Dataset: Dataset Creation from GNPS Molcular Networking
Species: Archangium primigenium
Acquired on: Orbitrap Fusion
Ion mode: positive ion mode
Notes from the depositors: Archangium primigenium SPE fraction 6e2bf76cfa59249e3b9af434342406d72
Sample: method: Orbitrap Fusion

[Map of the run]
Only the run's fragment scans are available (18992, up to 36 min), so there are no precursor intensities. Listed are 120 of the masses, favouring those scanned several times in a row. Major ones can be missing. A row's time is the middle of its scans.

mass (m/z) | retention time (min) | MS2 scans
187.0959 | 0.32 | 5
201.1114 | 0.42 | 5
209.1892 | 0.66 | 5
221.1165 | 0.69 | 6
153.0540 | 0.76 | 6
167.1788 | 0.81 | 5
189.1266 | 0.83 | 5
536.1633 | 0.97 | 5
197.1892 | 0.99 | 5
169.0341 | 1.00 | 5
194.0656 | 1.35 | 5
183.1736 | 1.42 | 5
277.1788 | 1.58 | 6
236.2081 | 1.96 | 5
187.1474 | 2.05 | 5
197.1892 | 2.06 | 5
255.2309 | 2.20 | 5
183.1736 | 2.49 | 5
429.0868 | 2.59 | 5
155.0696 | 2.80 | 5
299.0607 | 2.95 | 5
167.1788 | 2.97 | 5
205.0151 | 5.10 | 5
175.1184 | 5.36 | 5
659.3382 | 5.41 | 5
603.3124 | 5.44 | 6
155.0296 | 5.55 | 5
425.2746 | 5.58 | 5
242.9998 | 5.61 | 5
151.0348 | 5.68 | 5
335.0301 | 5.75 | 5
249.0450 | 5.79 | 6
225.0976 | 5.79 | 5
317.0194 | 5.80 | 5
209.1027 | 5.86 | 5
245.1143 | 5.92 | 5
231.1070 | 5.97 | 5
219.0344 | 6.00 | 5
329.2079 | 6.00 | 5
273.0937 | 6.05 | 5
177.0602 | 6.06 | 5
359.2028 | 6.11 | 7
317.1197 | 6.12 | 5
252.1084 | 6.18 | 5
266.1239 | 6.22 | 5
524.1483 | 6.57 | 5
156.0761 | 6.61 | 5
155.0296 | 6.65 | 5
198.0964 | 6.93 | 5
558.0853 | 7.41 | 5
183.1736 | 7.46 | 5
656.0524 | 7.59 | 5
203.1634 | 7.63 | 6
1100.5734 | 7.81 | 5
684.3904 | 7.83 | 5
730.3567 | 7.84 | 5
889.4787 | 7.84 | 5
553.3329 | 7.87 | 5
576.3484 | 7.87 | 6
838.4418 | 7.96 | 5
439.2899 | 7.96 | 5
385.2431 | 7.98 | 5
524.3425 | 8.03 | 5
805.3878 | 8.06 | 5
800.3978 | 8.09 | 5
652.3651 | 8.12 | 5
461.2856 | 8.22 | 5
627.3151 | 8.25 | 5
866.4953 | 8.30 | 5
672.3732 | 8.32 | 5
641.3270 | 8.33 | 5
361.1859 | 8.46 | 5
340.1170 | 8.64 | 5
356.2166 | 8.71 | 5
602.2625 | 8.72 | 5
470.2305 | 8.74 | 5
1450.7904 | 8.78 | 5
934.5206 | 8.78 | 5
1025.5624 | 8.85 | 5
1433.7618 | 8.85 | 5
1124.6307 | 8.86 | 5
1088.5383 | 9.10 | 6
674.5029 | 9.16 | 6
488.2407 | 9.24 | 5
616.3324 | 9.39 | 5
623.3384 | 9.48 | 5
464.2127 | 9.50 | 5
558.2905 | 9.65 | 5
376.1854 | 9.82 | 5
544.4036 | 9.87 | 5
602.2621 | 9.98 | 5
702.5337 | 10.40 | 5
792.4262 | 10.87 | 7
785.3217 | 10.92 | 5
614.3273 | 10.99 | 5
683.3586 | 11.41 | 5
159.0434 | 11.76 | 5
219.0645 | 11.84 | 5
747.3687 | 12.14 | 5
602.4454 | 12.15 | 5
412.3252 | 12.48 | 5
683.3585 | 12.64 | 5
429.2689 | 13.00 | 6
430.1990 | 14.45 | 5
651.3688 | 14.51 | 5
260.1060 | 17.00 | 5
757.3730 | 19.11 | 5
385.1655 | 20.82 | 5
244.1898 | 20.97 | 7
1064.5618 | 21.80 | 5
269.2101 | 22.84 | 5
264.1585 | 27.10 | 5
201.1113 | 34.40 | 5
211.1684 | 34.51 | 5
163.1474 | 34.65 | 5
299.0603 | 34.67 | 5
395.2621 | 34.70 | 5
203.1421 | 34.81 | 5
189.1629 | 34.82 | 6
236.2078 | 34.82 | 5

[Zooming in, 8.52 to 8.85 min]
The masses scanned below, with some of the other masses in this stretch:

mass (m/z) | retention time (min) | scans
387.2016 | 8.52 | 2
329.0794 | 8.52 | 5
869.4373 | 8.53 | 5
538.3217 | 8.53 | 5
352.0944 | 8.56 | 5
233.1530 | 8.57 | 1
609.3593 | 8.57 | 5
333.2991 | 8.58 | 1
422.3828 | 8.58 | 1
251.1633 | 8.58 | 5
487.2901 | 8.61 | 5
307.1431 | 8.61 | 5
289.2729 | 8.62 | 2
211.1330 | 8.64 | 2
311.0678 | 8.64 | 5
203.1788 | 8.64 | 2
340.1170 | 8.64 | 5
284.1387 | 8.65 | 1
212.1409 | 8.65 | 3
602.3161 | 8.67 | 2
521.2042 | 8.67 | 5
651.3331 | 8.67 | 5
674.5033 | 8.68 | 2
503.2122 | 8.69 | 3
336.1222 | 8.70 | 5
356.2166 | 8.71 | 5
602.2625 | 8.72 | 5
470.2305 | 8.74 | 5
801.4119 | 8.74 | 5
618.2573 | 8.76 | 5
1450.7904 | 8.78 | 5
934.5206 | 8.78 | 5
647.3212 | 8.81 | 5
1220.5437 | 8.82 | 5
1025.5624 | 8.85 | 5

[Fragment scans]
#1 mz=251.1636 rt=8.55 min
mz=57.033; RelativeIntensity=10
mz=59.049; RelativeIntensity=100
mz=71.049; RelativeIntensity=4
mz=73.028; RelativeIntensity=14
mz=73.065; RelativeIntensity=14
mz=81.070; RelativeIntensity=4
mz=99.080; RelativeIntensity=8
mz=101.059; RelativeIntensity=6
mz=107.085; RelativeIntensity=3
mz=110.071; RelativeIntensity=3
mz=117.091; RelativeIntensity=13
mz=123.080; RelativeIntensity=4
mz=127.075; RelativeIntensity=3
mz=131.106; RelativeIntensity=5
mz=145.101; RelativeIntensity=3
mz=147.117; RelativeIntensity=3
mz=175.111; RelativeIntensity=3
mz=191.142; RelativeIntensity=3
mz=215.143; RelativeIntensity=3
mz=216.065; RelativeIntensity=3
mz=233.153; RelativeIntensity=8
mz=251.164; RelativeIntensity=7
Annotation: Composition C15H23O3+; not identified further. (p = 1.00).
Peak formulas, by exact mass: 57.033 C3H5O+ (loss of C12H18O2); 59.049 C3H7O+ (loss of C12H16O2); 73.028 C3H5O2+ (loss of C12H18O); 73.065 C4H9O+ (loss of C11H14O2); 99.080 C6H11O+ (loss of C9H12O2); 101.059 C5H9O2+ (loss of C10H14O); 117.091 C6H13O2+ (loss of C9H10O); 131.106 C7H15O2+ (loss of C8H8O); 233.153 C15H21O2+ (loss of H2O); 251.164 precursor

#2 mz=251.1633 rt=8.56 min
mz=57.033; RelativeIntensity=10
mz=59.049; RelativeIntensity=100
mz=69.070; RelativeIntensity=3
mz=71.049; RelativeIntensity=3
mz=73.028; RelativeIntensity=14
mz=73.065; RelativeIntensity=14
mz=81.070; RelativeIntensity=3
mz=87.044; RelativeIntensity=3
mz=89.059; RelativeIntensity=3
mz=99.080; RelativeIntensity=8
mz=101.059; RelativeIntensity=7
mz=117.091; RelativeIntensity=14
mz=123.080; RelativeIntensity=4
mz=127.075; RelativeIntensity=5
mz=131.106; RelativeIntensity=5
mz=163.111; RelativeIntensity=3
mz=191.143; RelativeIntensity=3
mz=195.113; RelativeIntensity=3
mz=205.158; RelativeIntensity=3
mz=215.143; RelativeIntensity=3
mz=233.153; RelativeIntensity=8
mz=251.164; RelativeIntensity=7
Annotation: Composition C15H23O3+; not identified further. (p = 1.00).
Peak formulas, by exact mass: 57.033 C3H5O+ (loss of C12H18O2); 59.049 C3H7O+ (loss of C12H16O2); 73.028 C3H5O2+ (loss of C12H18O); 73.065 C4H9O+ (loss of C11H14O2); 99.080 C6H11O+ (loss of C9H12O2); 101.059 C5H9O2+ (loss of C10H14O); 117.091 C6H13O2+ (loss of C9H10O); 123.080 C8H11O+ (loss of C7H12O2); 127.075 C7H11O2+ (loss of C8H12O); 131.106 C7H15O2+ (loss of C8H8O); 233.153 C15H21O2+ (loss of H2O); 251.164 precursor

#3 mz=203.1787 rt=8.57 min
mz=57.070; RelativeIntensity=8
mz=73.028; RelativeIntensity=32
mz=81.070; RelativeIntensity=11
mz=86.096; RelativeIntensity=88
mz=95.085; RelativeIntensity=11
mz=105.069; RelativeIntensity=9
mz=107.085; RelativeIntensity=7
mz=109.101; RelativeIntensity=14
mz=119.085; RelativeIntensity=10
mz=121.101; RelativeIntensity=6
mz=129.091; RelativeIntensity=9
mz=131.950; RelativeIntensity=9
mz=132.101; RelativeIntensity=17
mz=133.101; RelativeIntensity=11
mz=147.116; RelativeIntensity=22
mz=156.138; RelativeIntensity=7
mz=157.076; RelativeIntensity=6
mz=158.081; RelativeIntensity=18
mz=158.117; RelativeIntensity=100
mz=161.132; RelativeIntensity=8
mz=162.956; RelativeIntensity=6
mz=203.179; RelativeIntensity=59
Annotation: Losses from the precursor: C4H8 to 147.116. By mass alone: 161.132 C12H17+, 147.116 C11H15+, 133.101 C10H13+, 121.101 C9H13+, 119.085 C9H11+, 109.101 C8H13+, 107.085 C8H11+, 105.069 C8H9+, 95.085 C7H11+, 81.070 C6H9+, 57.070 C4H9+. Formula: undetermined. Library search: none.

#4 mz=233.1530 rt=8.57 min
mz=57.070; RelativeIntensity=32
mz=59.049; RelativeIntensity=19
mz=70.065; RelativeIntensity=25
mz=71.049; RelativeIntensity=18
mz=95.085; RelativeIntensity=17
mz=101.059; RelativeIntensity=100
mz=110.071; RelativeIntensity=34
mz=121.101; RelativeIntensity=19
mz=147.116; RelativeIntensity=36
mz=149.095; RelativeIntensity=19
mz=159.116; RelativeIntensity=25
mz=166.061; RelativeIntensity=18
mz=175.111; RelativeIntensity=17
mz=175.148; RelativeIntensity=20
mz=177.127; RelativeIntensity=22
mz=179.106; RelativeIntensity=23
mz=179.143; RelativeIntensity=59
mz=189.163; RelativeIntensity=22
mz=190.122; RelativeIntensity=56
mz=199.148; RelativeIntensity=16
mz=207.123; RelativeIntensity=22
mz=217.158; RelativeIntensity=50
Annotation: Losses from the precursor: CO2 to 189.163. By mass alone: 159.116 C12H15+, 149.095 C10H13O+, 147.116 C11H15+, 121.101 C9H13+, 101.059 C5H9O2+, 95.085 C7H11+, 71.049 C4H7O+, 70.065 C4H8N+, 59.049 C3H7O+, 57.070 C4H9+. Possible markers: 70.065 (proline immonium). Formula: undetermined. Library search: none.

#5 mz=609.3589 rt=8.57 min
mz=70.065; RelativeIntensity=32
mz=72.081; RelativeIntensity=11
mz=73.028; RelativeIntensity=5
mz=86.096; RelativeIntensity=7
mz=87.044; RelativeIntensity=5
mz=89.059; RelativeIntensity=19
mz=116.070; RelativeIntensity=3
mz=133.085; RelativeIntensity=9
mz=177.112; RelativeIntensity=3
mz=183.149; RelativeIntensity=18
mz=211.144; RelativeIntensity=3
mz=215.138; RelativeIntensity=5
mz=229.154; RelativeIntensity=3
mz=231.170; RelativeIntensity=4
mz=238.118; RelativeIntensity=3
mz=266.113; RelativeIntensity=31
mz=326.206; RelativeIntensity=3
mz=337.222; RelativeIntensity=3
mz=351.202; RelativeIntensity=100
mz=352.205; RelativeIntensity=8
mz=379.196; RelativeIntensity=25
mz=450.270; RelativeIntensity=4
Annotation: Ion formula probably C29H49N6O8+. (p = 0.82).
Peak formulas, by exact mass: 70.065 C4H8N+; 72.081 C4H10N+; 73.028 C3H5O2+; 86.096 C5H12N+; 87.044 C4H7O2+; 183.149 C10H19N2O+; 215.138 C10H19N2O3+; 266.113 C12H16N3O4+; 351.202 C17H27N4O4+; 379.196 C18H27N4O5+; 450.270 C22H36N5O5+ (loss of C7H13NO3)

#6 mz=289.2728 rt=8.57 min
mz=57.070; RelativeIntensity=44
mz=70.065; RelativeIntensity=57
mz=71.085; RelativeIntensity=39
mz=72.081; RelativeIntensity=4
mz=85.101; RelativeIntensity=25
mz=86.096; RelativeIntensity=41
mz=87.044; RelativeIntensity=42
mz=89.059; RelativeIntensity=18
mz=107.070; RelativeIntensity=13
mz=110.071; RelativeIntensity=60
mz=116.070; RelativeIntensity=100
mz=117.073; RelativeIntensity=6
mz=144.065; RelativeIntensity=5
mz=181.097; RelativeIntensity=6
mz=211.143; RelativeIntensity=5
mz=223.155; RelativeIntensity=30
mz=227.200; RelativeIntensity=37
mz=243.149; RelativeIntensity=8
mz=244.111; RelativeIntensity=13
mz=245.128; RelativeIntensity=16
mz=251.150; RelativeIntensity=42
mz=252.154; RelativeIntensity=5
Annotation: By mass alone: 107.070 C4H11O3+, 89.059 C4H9O2+, 87.044 C4H7O2+, 86.096 C5H12N+, 85.101 C6H13+, 71.085 C5H11+, 70.065 C4H8N+, 57.070 C4H9+. Possible markers: 89.059 (polyethylene glycol unit), 86.096 (leucine or isoleucine immonium), 70.065 (proline immonium). Formula: undetermined. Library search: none.

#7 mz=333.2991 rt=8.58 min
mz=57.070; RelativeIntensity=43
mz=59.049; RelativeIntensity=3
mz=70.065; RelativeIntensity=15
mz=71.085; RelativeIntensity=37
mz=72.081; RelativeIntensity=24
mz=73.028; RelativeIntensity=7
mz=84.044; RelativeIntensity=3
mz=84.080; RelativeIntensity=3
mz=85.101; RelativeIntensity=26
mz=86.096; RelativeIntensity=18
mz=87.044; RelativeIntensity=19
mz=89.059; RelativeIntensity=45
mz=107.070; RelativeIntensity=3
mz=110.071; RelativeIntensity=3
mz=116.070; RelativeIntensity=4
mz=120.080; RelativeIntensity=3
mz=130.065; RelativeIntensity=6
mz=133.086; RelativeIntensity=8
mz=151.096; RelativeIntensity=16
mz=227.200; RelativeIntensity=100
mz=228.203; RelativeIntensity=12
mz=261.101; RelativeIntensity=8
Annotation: By mass alone: 151.096 C6H15O4+, 133.086 C6H13O3+, 130.065 C9H8N+, 89.059 C4H9O2+, 87.044 C4H7O2+, 86.096 C5H12N+, 85.101 C6H13+, 73.028 C3H5O2+, 72.081 C4H10N+, 71.085 C5H11+, 70.065 C4H8N+, 57.070 C4H9+. Possible markers: 89.059 (polyethylene glycol unit), 86.096 (leucine or isoleucine immonium). Formula: undetermined. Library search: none.

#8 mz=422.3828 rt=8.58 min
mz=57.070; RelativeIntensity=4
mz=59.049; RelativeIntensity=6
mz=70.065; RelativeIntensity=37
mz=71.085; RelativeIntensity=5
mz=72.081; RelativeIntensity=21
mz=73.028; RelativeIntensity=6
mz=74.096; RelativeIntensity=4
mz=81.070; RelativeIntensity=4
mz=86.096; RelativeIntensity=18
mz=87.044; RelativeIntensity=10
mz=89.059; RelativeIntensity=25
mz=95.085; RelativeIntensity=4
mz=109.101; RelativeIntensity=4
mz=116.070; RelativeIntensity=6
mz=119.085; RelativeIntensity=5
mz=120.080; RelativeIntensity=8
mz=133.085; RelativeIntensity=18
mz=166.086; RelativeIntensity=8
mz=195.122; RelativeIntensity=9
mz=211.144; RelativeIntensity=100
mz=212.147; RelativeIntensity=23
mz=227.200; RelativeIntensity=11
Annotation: By mass alone: 166.086 C9H12NO2+, 133.085 C6H13O3+, 120.080 C8H10N+, 119.085 C9H11+, 116.070 C5H10NO2+, 89.059 C4H9O2+, 87.044 C4H7O2+, 86.096 C5H12N+, 73.028 C3H5O2+, 72.081 C4H10N+, 70.065 C4H8N+, 59.049 C3H7O+. Possible markers: 133.085 (polyethylene glycol unit), 89.059 (polyethylene glycol unit), 86.096 (leucine or isoleucine immonium). Formula: undetermined. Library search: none.

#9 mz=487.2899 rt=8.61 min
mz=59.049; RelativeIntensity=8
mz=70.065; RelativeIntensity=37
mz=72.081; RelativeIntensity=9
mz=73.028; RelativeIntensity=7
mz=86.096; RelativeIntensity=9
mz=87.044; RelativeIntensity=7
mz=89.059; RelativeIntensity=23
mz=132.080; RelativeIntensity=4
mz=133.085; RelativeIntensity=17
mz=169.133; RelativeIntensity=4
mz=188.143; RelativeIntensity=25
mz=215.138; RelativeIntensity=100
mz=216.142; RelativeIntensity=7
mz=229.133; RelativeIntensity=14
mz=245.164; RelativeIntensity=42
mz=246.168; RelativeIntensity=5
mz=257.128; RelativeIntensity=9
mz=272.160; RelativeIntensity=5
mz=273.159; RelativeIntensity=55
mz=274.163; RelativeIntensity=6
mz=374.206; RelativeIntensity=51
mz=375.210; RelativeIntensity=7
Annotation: Likely formula C26H38N4O5 ([M+H]+, ion C26H39N4O5+). (p = 0.89).
Peak formulas, by exact mass: 59.049 C3H7O+; 70.065 C4H8N+; 72.081 C4H10N+; 73.028 C3H5O2+; 86.096 C5H12N+; 87.044 C4H7O2+; 188.143 C13H18N+; 215.138 C10H19N2O3+; 229.133 C14H17N2O+; 245.164 C15H21N2O+; 257.128 C15H17N2O2+; 272.160 C12H22N3O4+; 273.159 C16H21N2O2+; 374.206 C20H28N3O4+ (loss of C6H11NO)

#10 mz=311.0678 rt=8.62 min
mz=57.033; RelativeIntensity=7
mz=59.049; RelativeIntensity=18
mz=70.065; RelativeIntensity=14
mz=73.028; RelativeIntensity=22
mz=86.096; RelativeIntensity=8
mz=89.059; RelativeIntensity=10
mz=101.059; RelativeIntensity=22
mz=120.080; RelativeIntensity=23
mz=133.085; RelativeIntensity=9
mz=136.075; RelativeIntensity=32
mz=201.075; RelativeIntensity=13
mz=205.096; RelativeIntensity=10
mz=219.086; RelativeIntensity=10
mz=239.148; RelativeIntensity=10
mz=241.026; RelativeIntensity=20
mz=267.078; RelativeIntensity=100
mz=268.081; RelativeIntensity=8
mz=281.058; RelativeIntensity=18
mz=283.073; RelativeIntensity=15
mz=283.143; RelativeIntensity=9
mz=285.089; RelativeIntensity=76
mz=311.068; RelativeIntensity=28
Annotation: Losses from the precursor: CO to 283.073, CH2O to 281.058, CO2 to 267.078. By mass alone: 136.075 C8H10NO+, 120.080 C8H10N+, 101.059 C5H9O2+, 89.059 C4H9O2+, 86.096 C5H12N+, 73.028 C3H5O2+, 70.065 C4H8N+, 59.049 C3H7O+, 57.033 C3H5O+. Possible markers: 136.075 (tyrosine immonium), 120.080 (phenylalanine immonium). Formula: undetermined. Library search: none.

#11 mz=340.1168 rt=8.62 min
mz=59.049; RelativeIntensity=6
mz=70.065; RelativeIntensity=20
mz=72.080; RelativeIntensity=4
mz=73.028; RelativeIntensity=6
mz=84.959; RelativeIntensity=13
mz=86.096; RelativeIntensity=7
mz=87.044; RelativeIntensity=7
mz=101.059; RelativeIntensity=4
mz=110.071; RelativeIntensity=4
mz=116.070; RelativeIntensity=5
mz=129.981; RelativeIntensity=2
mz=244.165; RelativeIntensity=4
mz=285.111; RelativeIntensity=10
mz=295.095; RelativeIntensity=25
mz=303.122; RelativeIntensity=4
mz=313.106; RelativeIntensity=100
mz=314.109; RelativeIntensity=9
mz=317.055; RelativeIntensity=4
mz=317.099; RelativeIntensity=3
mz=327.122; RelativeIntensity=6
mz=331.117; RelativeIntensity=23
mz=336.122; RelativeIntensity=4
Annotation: Losses from the precursor: HCN to 313.106, CH3NO to 295.095. Ranked ion formulas (unconfirmed): C19H18NO5+, score 0.59. The first would be C19H17NO5 as [M+H]+. Under C19H18NO5+: fragment formulas: 313.106 C18H17O5+, 295.095 C18H15O4+, 285.111 C17H17O4+, 116.070 C5H10NO2+, 87.044 C4H7O2+, 73.028 C3H5O2+, 70.065 C4H8N+, 59.049 C3H7O+. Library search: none.

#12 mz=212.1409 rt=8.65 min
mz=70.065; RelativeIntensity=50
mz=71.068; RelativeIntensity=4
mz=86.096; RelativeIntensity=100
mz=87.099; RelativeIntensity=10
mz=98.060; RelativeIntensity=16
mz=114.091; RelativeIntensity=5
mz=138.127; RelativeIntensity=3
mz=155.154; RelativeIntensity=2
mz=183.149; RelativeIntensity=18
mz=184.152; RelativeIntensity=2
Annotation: By mass alone: 98.060 C5H8NO+, 86.096 C5H12N+, 70.065 C4H8N+. Possible markers: 86.096 (leucine or isoleucine immonium), 70.065 (proline immonium). Formula: undetermined. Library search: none.

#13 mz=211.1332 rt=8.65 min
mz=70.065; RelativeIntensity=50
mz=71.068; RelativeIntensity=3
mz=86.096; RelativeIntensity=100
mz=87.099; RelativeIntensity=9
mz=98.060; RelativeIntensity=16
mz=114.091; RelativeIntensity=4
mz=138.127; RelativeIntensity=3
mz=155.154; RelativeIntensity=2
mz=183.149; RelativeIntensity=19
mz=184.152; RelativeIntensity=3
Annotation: By mass alone: 86.096 C5H12N+. Possible markers: 86.096 (leucine or isoleucine immonium). Formula: undetermined. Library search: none.

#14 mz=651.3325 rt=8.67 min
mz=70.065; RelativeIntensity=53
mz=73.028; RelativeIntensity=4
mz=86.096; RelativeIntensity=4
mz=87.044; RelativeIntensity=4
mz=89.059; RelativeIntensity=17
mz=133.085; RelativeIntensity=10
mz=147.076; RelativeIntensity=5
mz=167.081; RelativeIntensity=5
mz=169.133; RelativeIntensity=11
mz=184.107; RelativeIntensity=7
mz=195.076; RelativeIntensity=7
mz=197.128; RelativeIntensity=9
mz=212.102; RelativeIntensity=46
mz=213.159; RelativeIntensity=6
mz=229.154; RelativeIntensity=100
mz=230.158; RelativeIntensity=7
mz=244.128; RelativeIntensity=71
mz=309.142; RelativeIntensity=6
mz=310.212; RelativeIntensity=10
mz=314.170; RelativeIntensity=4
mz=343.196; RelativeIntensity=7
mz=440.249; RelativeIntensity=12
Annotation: By mass alone: 169.133 C9H17N2O+, 167.081 C8H11N2O2+, 147.076 C5H11N2O3+, 133.085 C6H13O3+, 89.059 C4H9O2+, 70.065 C4H8N+. Possible markers: 89.059 (polyethylene glycol unit), 70.065 (proline immonium). Ranked ion formulas (unconfirmed): C30H47N6O10+, score 0.09. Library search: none.

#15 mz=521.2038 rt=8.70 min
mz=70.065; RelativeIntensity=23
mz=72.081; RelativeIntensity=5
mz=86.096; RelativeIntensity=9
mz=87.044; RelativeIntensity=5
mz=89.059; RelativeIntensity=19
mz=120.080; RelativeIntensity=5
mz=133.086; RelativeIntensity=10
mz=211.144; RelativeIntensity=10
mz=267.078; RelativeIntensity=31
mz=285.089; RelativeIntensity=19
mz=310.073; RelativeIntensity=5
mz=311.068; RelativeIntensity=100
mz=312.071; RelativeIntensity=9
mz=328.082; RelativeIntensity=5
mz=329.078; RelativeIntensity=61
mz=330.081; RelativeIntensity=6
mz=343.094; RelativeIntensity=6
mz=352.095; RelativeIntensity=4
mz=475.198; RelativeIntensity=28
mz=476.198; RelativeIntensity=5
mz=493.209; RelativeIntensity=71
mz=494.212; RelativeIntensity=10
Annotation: Losses from the precursor: CO to 493.209, CH2O2 to 475.198. By mass alone: 133.086 C6H13O3+, 89.059 C4H9O2+, 86.096 C5H12N+, 72.081 C4H10N+, 70.065 C4H8N+. Possible markers: 89.059 (polyethylene glycol unit), 70.065 (proline immonium). Formula: undetermined. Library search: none.

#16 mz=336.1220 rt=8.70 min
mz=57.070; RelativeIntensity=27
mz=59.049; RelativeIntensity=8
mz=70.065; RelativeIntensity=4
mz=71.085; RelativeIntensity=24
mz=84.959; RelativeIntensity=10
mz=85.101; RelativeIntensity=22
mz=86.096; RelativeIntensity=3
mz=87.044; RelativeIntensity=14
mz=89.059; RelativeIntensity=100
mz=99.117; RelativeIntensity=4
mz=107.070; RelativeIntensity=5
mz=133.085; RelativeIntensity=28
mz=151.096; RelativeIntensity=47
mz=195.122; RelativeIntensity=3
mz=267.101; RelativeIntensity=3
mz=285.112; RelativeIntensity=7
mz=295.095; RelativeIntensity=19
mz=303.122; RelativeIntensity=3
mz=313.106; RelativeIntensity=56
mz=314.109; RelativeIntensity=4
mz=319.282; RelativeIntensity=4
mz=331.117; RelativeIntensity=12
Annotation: By mass alone: 151.096 C6H15O4+, 133.085 C6H13O3+, 107.070 C4H11O3+, 89.059 C4H9O2+, 87.044 C4H7O2+, 85.101 C6H13+, 71.085 C5H11+, 59.049 C3H7O+, 57.070 C4H9+. Possible markers: 133.085 (polyethylene glycol unit), 89.059 (polyethylene glycol unit). Formula: undetermined. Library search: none.

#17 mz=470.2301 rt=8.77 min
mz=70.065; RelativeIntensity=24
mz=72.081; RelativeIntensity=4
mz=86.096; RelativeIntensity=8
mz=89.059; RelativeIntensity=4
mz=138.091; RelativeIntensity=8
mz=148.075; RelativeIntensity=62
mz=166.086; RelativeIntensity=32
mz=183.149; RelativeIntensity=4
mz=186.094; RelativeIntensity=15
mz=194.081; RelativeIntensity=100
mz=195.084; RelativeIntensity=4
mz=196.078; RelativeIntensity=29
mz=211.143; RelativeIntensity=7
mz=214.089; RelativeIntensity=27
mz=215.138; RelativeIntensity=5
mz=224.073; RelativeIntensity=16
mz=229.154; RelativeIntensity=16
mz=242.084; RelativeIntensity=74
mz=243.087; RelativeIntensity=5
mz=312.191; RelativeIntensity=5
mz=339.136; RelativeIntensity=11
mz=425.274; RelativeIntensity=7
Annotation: By mass alone: 166.086 C9H12NO2+, 138.091 C8H12NO+, 86.096 C5H12N+, 70.065 C4H8N+. Possible markers: 70.065 (proline immonium). Ranked ion formulas (unconfirmed): C22H36N3O6S+, score 0.43. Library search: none.

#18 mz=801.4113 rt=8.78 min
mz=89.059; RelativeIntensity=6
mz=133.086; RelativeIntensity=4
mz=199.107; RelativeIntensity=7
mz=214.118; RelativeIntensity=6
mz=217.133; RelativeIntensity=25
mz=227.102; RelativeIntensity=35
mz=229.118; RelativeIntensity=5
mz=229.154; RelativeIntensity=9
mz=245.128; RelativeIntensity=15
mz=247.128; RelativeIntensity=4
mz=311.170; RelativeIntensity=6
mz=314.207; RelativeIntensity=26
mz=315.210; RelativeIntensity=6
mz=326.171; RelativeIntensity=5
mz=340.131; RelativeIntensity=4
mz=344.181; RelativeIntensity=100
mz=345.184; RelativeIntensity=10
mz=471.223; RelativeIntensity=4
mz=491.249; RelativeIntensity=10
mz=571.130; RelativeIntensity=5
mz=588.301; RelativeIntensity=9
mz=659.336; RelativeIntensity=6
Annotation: Likely formula C38H56N8O11 ([M+H]+, ion C38H57N8O11+). (p = 0.90).
Possible structures for C38H56N8O11 [M+H]+ (probability): CC(N)C(=O)NC(C)C(=O)NC(C)C(=O)N1CCCC1C(=O)NC(Cc1ccccc1)C(=O)N1CCCC1C(=O)NC(CCC(=O)O)C(=O)NC(C(=O)O)C(C)C (in silico), p=0.10; none of these, p=0.90
Peak formulas, by exact mass: 199.107 C9H15N2O3+; 214.118 C9H16N3O3+; 217.133 C13H17N2O+; 227.102 C10H15N2O4+; 229.154 C11H21N2O3+; 245.128 C14H17N2O2+; 311.170 C14H23N4O4+; 340.131 C23H18NO2+; 344.181 C15H26N3O6+; 588.301 C29H42N5O8+; 659.336 C32H47N6O9+ (loss of C6H10N2O2)

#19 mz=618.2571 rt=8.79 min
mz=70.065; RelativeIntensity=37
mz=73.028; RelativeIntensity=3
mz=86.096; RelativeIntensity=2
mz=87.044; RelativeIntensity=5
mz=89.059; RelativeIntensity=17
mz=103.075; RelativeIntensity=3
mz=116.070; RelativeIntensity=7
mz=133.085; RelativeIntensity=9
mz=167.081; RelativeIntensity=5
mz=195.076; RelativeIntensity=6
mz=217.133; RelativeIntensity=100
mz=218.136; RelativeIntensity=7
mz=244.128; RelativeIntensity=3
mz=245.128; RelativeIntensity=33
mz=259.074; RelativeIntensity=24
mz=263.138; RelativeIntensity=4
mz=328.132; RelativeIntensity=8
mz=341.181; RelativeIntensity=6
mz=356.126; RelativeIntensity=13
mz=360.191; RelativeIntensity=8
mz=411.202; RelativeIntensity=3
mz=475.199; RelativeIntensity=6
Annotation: Likely formula C29H39N5O8S ([M+H]+, ion C29H40N5O8S+). (p = 0.70).
Peak formulas, by exact mass: 70.065 C4H8N+; 87.044 C4H7O2+; 116.070 C5H10NO2+; 167.081 C8H11N2O2+; 195.076 C9H11N2O3+; 217.133 C13H17N2O+; 245.128 C14H17N2O2+; 263.138 C14H19N2O3+; 341.181 C15H25N4O5+; 356.126 C15H22N3O5S+; 475.199 C23H31N4O5S+ (loss of C6H9NO3)

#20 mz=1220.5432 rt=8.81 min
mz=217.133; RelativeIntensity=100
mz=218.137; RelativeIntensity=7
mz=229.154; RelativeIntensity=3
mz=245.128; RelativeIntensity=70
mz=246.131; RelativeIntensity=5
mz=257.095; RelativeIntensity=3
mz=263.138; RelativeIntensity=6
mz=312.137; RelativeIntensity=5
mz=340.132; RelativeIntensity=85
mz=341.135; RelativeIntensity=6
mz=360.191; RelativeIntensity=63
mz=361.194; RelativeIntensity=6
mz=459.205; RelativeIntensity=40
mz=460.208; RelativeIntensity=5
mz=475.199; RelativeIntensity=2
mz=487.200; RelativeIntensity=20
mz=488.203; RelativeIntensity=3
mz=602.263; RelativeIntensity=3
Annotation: Likely formula C29H39N5O7S ([2M+NH4]+, ion C58H82N11O14S2+). This ion alone may not settle the call. (p = 0.84).
Peak formulas, by exact mass: 217.133 C13H17N2O+

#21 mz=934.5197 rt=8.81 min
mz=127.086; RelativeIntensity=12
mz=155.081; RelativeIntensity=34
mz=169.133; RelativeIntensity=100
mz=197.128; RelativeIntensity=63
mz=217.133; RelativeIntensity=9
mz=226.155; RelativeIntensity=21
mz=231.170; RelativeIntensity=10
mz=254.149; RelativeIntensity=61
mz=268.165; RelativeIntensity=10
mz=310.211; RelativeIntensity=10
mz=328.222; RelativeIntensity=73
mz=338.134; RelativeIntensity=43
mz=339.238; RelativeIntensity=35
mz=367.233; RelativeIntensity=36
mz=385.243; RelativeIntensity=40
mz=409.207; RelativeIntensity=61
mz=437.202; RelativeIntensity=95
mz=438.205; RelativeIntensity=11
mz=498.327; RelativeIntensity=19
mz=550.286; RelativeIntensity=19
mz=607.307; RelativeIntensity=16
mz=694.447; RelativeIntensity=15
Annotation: By mass alone: 169.133 C9H17N2O+, 155.081 C7H11N2O2+, 127.086 C6H11N2O+. Formula: undetermined. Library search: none.

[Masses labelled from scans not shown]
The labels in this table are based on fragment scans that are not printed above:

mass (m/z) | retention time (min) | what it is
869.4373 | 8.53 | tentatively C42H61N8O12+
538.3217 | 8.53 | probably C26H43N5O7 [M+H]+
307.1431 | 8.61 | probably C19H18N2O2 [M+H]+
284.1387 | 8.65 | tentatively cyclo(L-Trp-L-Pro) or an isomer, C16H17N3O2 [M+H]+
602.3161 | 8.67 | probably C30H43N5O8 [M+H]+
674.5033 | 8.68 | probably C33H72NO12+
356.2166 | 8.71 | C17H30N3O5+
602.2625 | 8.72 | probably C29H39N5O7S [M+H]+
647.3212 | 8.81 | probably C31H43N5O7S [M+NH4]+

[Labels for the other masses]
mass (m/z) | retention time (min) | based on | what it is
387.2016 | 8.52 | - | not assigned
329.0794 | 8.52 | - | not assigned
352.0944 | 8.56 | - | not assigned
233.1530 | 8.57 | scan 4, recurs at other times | not assigned (perhaps background, or a peak's tail)
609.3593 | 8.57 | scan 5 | tentatively C29H49N6O8+
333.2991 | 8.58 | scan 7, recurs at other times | not assigned (perhaps background, or a peak's tail)
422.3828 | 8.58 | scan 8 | not assigned
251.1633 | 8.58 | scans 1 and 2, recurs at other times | C15H23O3+ (perhaps background, or a peak's tail)
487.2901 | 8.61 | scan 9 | probably C26H38N4O5 [M+H]+
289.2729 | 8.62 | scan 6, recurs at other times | not assigned (perhaps background, or a peak's tail)
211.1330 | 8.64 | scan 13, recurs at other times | not assigned (perhaps background, or a peak's tail)
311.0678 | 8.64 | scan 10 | not assigned
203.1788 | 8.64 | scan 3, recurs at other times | not assigned (perhaps background, or a peak's tail)
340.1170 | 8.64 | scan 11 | not assigned
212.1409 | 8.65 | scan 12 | not assigned
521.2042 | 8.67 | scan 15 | not assigned
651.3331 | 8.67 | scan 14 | not assigned
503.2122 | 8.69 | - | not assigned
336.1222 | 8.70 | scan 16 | not assigned
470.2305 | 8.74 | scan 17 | not assigned
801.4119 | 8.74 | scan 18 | probably C38H56N8O11 [M+H]+
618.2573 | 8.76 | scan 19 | probably C29H39N5O8S [M+H]+
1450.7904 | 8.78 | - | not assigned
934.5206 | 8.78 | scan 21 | not assigned
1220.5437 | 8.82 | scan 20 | probably C29H39N5O7S [2M+NH4]+
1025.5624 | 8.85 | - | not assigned